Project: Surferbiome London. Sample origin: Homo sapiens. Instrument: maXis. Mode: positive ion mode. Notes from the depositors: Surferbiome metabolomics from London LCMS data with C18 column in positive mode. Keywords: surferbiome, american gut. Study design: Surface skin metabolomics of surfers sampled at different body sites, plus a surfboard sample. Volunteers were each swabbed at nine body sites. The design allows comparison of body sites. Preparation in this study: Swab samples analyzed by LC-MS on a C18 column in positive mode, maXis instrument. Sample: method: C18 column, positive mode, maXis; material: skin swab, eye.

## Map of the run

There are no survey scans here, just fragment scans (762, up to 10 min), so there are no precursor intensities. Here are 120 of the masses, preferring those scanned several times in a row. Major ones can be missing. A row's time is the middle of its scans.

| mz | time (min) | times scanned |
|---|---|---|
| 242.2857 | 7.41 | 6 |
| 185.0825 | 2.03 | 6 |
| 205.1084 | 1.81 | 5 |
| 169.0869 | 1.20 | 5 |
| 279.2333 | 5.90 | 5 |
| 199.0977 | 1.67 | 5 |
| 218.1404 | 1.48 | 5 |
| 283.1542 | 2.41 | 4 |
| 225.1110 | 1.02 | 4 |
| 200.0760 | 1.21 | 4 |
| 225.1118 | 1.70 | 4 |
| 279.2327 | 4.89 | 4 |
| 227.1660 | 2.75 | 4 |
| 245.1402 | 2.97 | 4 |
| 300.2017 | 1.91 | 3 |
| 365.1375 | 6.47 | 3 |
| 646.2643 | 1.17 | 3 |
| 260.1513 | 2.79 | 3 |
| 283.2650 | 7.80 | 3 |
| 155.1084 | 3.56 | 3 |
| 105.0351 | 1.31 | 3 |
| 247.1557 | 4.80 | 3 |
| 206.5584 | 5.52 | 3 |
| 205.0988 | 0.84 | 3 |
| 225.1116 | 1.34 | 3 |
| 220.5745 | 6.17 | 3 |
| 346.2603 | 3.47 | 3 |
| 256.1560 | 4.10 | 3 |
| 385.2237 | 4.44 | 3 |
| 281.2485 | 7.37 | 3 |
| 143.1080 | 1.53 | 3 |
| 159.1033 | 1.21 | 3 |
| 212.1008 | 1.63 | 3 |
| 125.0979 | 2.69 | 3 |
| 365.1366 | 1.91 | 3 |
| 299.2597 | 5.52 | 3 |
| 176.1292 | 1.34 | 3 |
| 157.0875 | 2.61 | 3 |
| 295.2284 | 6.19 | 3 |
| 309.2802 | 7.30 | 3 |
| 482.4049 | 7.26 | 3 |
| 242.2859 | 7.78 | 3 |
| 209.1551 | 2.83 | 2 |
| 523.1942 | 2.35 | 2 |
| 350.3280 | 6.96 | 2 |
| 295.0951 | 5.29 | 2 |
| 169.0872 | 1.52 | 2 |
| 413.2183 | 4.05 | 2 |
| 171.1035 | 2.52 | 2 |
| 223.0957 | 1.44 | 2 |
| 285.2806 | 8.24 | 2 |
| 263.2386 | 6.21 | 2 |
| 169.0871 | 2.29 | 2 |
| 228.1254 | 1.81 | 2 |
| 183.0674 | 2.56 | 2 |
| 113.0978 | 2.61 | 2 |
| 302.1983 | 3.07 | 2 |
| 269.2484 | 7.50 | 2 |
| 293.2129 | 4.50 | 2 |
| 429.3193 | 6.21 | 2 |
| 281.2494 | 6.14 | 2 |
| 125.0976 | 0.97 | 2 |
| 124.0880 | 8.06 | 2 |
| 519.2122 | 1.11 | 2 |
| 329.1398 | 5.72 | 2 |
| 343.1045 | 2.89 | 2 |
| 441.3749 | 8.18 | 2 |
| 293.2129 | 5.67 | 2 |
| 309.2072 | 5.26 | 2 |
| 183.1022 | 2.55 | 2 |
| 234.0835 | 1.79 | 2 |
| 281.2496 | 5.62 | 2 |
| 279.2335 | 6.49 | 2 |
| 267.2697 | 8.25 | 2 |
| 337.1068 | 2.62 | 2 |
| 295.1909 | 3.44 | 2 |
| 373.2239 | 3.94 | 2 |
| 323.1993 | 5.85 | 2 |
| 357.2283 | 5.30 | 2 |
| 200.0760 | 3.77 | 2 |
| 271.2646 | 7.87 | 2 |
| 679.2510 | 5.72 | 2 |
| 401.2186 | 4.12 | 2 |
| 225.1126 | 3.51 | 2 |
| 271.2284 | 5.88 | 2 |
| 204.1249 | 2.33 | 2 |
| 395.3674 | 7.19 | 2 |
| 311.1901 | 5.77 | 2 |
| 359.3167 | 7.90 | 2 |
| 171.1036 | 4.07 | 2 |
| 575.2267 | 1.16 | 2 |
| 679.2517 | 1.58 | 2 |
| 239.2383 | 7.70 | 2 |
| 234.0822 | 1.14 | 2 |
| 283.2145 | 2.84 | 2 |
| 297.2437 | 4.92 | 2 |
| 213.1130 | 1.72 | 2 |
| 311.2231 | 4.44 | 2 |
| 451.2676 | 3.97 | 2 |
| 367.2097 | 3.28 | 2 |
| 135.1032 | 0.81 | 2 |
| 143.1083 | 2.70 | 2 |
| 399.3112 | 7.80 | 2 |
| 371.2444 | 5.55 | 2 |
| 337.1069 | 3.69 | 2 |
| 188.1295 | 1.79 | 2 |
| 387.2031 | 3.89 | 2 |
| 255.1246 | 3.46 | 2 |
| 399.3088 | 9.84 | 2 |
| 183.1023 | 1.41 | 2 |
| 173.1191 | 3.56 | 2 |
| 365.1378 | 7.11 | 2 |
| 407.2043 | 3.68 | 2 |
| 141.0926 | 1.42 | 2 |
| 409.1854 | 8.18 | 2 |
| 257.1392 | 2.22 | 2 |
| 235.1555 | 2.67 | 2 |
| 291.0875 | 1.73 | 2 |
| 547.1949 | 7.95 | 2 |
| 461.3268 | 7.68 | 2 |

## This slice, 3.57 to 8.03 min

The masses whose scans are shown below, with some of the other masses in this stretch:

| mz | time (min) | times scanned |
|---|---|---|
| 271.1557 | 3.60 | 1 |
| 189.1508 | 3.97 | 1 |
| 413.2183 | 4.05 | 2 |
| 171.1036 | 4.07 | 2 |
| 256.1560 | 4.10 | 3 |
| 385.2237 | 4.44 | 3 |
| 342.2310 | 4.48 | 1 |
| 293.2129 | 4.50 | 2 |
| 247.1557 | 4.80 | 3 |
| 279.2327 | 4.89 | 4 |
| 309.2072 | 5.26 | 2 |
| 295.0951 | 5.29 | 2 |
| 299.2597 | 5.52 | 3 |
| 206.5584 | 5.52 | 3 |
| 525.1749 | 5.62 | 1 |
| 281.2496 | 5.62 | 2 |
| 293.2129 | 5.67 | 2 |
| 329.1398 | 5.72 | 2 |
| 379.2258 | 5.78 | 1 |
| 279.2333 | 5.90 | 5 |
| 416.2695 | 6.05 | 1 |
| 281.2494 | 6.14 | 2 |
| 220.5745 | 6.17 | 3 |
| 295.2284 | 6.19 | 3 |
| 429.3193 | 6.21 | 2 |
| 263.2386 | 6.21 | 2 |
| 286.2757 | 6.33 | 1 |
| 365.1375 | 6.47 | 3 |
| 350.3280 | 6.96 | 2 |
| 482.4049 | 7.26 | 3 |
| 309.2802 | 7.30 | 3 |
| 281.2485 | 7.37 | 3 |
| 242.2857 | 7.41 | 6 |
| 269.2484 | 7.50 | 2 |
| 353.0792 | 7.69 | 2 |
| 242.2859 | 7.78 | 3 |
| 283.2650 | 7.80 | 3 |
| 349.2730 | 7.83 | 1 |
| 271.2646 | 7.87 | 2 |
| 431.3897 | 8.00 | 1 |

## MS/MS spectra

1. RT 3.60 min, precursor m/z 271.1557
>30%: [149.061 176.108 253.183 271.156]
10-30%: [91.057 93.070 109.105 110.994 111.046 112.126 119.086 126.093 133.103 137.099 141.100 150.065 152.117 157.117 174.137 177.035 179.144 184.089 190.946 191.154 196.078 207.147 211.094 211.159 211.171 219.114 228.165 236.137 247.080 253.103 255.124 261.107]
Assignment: Fragments with one fitting formula: 152.117 C8H14N3+, 93.070 C7H9+.

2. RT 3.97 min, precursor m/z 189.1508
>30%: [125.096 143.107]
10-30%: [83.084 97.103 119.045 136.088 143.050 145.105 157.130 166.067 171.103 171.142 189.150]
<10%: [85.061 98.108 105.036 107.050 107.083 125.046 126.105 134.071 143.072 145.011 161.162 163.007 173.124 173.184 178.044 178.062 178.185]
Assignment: Precursor loses C2H6O to 143.107.

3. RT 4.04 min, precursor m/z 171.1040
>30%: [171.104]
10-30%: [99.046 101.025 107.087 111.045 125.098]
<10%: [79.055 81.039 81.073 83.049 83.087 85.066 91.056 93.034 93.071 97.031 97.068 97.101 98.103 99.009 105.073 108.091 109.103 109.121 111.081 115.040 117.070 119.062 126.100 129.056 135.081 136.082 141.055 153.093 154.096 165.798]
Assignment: Precursor loses H2O to 153.093, 2 H2O to 135.081, CH2O2 to 125.098, CH2O2 + H2O to 107.087. Fragments with one fitting formula: 117.070 C9H9+.

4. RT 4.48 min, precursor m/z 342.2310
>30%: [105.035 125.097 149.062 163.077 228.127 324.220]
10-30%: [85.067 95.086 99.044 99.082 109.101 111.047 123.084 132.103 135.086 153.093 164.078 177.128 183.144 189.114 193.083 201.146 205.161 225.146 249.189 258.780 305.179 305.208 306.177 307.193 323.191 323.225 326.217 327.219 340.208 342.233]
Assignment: Precursor loses H2O + NH3 to 307.193. Fragments with one fitting formula: 109.101 C8H13+, 99.044 C5H7O2+, 95.086 C7H11+.

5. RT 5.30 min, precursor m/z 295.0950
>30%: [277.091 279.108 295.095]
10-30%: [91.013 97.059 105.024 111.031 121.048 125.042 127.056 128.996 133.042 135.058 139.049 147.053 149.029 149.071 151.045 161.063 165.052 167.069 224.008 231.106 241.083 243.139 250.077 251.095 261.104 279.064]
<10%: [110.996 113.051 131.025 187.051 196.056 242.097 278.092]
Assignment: Precursor loses C6H10O5 to 133.042. Fragments with one fitting formula: 139.049 C6H7N2O2+.

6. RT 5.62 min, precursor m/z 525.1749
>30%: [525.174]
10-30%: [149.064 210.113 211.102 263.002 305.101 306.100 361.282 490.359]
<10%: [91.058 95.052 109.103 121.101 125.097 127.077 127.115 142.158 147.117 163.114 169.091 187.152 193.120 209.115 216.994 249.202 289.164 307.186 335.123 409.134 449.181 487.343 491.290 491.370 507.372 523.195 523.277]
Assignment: The ion is C26H30NaO10+. Another ion of the same compound would help confirm this.

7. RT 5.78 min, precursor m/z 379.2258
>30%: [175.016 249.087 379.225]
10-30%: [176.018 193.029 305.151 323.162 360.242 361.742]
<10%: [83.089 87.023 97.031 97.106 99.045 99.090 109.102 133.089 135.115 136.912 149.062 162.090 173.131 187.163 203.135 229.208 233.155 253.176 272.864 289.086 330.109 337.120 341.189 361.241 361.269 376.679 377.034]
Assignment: Precursor loses C4H8 to 323.162. Fragments with one fitting formula: 173.131 C13H17+.

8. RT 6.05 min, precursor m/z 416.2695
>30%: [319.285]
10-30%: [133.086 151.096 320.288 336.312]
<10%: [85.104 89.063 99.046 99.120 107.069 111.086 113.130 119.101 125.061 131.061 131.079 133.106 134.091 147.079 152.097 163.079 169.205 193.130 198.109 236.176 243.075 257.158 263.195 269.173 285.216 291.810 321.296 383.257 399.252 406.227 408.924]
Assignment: Ion C18H42NO7S+, likely [M+NH4]+ of C18H38O7S; structure open. A better scan would help confirm this. Estimated probability 0.76.
Peak formulas, by exact mass:
  m/z 107.069 C4H11O3+
  m/z 133.086 C6H13O3+
  m/z 147.079 C10H11O+
  m/z 151.096 C6H15O4+
  m/z 163.079 C7H15O2S+
  m/z 269.173 C15H25O4+
  m/z 319.285 C18H39O4+ (loss of H3NO3S)
Candidates for C18H38O7S [M+NH4]+, with the chance of each:
  2-[2-(2-dodecoxyethoxy)ethoxy]ethyl hydrogen sulfate, CCCCCCCCCCCCOCCOCCOCCOS(=O)(=O)O, p=0.44
  not listed, p=0.56

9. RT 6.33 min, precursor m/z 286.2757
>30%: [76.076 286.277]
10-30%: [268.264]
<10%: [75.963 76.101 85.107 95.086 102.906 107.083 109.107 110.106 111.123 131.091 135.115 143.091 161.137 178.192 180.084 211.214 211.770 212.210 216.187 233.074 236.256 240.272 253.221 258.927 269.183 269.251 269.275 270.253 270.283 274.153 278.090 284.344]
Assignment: Formula candidates: C17H36NO2+ 0.76. Top candidate: [M+H]+ of C17H35NO2. Assuming C17H36NO2+: fragments: 268.264 C17H34NO+, 135.115 C10H15+, 76.076 C3H10NO+. Precursor loses H2O to 268.264.

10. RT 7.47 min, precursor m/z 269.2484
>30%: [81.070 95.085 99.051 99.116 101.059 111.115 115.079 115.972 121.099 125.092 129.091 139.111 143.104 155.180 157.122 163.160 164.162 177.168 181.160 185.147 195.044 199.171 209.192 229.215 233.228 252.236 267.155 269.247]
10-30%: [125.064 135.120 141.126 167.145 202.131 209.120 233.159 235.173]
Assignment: Ion formula probably C17H33O2+. Some main peaks are unassigned, so the spectrum may be mixed.

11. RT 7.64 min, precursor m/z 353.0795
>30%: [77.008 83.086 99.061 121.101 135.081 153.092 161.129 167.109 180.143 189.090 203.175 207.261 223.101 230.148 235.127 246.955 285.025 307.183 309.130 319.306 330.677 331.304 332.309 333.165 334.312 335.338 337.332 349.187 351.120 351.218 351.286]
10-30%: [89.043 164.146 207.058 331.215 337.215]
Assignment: Ion formula probably C18H18KO5+. Another ion of the same compound would help confirm this. Some main peaks are unassigned, so the spectrum may be mixed.

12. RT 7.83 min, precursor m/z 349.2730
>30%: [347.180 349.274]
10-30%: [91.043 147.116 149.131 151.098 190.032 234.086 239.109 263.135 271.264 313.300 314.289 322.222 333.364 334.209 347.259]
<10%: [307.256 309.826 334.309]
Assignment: Fragments with one fitting formula: 149.131 C11H17+, 147.116 C11H15+.

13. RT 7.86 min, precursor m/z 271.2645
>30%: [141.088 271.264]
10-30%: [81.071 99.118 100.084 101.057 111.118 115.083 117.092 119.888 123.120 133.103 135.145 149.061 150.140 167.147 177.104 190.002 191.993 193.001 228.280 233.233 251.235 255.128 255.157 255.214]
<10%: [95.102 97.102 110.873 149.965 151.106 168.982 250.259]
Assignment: No annotation.

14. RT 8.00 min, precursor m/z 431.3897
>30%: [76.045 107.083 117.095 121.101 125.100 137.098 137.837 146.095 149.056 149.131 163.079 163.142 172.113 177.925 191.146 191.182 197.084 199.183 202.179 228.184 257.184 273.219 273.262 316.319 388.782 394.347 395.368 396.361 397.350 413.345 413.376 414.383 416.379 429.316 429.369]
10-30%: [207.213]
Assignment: The ion is C29H51O2+. Some main peaks are unassigned, so the spectrum may be mixed.

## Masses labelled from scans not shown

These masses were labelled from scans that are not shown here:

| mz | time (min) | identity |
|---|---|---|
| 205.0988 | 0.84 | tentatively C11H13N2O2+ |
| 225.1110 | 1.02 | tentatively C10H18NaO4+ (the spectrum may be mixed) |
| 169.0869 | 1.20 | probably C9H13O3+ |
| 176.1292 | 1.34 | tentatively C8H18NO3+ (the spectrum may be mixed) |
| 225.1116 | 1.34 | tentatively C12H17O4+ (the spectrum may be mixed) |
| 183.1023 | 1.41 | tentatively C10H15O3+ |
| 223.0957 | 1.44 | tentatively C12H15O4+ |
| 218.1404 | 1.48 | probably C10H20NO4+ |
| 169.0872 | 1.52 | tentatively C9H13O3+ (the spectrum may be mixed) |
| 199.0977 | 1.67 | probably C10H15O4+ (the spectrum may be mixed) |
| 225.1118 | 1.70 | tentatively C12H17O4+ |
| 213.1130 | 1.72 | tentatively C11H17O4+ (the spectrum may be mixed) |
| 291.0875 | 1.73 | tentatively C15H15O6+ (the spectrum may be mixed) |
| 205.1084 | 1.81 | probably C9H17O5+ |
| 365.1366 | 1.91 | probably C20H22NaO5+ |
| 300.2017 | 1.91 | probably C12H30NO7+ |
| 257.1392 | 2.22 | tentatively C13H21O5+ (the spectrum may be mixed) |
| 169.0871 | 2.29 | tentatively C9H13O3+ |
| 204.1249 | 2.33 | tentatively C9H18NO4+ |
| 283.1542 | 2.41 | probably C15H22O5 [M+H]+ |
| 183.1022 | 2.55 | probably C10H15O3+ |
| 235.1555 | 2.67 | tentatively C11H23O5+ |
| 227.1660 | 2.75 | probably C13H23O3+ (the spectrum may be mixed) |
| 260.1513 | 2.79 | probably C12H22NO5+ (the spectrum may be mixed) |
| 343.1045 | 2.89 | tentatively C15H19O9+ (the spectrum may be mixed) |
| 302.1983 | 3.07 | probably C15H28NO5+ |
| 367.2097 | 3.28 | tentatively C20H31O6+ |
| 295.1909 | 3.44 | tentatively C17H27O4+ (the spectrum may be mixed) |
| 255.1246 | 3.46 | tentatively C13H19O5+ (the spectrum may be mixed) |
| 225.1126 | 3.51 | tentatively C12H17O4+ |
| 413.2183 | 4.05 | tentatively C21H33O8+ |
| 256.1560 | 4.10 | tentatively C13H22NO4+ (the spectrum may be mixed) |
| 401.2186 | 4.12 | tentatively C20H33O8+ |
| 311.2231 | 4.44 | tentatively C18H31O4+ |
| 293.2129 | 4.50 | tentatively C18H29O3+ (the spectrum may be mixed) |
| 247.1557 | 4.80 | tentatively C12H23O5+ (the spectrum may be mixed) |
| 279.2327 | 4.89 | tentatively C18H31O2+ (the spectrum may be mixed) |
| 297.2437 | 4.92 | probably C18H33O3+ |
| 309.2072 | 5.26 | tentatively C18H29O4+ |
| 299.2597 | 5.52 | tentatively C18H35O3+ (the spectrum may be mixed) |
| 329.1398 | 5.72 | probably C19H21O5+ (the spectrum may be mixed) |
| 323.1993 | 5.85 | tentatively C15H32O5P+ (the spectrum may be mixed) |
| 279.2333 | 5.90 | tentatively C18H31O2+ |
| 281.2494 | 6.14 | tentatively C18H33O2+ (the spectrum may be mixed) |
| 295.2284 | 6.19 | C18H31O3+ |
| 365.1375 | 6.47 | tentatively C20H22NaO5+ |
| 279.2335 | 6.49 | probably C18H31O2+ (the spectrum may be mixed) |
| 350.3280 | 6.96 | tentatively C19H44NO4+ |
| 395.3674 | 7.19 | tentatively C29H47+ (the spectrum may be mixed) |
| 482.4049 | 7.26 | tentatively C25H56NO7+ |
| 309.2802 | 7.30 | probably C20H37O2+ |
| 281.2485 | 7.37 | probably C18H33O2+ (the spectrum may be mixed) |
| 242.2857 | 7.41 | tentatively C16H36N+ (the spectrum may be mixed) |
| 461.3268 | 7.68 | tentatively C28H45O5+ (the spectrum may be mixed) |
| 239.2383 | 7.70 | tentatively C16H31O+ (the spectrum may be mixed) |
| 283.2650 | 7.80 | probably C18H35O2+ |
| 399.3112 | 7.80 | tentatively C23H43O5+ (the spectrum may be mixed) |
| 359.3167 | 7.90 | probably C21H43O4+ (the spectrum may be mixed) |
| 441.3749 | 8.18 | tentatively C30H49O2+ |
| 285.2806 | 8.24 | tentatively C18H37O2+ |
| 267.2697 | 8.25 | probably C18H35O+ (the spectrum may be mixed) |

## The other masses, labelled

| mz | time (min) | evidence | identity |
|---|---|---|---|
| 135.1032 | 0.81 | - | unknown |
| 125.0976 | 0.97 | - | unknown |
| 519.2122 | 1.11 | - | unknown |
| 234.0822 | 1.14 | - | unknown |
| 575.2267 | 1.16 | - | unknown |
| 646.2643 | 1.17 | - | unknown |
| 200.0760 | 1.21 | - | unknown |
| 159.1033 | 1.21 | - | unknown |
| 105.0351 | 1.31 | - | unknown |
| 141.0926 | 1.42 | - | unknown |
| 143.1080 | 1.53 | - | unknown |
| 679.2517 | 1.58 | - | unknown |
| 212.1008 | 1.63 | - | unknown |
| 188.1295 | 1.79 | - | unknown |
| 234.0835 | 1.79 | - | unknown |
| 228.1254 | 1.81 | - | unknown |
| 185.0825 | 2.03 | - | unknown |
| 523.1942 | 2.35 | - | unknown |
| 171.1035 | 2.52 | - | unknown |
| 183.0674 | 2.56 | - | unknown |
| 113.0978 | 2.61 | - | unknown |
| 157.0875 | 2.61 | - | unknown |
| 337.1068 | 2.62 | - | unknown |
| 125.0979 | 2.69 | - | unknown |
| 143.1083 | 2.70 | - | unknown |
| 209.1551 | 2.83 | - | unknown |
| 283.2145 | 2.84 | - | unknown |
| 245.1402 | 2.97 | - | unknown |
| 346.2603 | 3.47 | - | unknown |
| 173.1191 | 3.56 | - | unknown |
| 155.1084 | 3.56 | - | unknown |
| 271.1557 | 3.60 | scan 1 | unknown |
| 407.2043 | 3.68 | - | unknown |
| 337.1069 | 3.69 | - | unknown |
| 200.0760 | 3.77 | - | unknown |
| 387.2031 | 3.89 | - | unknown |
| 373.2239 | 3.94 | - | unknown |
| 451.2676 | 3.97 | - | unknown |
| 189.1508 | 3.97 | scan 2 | unknown |
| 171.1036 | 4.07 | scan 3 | unknown |
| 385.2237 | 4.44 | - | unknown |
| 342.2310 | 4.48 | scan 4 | unknown |
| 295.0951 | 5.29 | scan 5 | unknown |
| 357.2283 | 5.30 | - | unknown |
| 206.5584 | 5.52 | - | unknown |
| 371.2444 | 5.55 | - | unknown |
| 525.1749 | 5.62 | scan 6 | probably C26H30NaO10+ |
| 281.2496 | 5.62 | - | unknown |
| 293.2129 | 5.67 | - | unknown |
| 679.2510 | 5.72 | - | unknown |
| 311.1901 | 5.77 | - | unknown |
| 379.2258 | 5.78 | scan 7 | unknown |
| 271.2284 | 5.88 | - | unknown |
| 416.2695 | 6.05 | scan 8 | probably C18H38O7S [M+NH4]+ |
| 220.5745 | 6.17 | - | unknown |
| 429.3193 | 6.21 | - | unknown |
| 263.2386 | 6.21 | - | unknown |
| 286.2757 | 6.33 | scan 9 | unknown |
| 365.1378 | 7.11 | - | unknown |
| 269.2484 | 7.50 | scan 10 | tentatively C17H33O2+ (the spectrum may be mixed) |
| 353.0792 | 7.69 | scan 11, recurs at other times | tentatively C18H18KO5+ (the spectrum may be mixed) (perhaps background, or a peak's tail) |
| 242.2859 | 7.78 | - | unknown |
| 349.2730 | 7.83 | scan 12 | unknown |
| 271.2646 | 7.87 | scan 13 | unknown |
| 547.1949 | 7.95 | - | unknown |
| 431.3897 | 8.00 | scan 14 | probably C29H51O2+ (the spectrum may be mixed) |
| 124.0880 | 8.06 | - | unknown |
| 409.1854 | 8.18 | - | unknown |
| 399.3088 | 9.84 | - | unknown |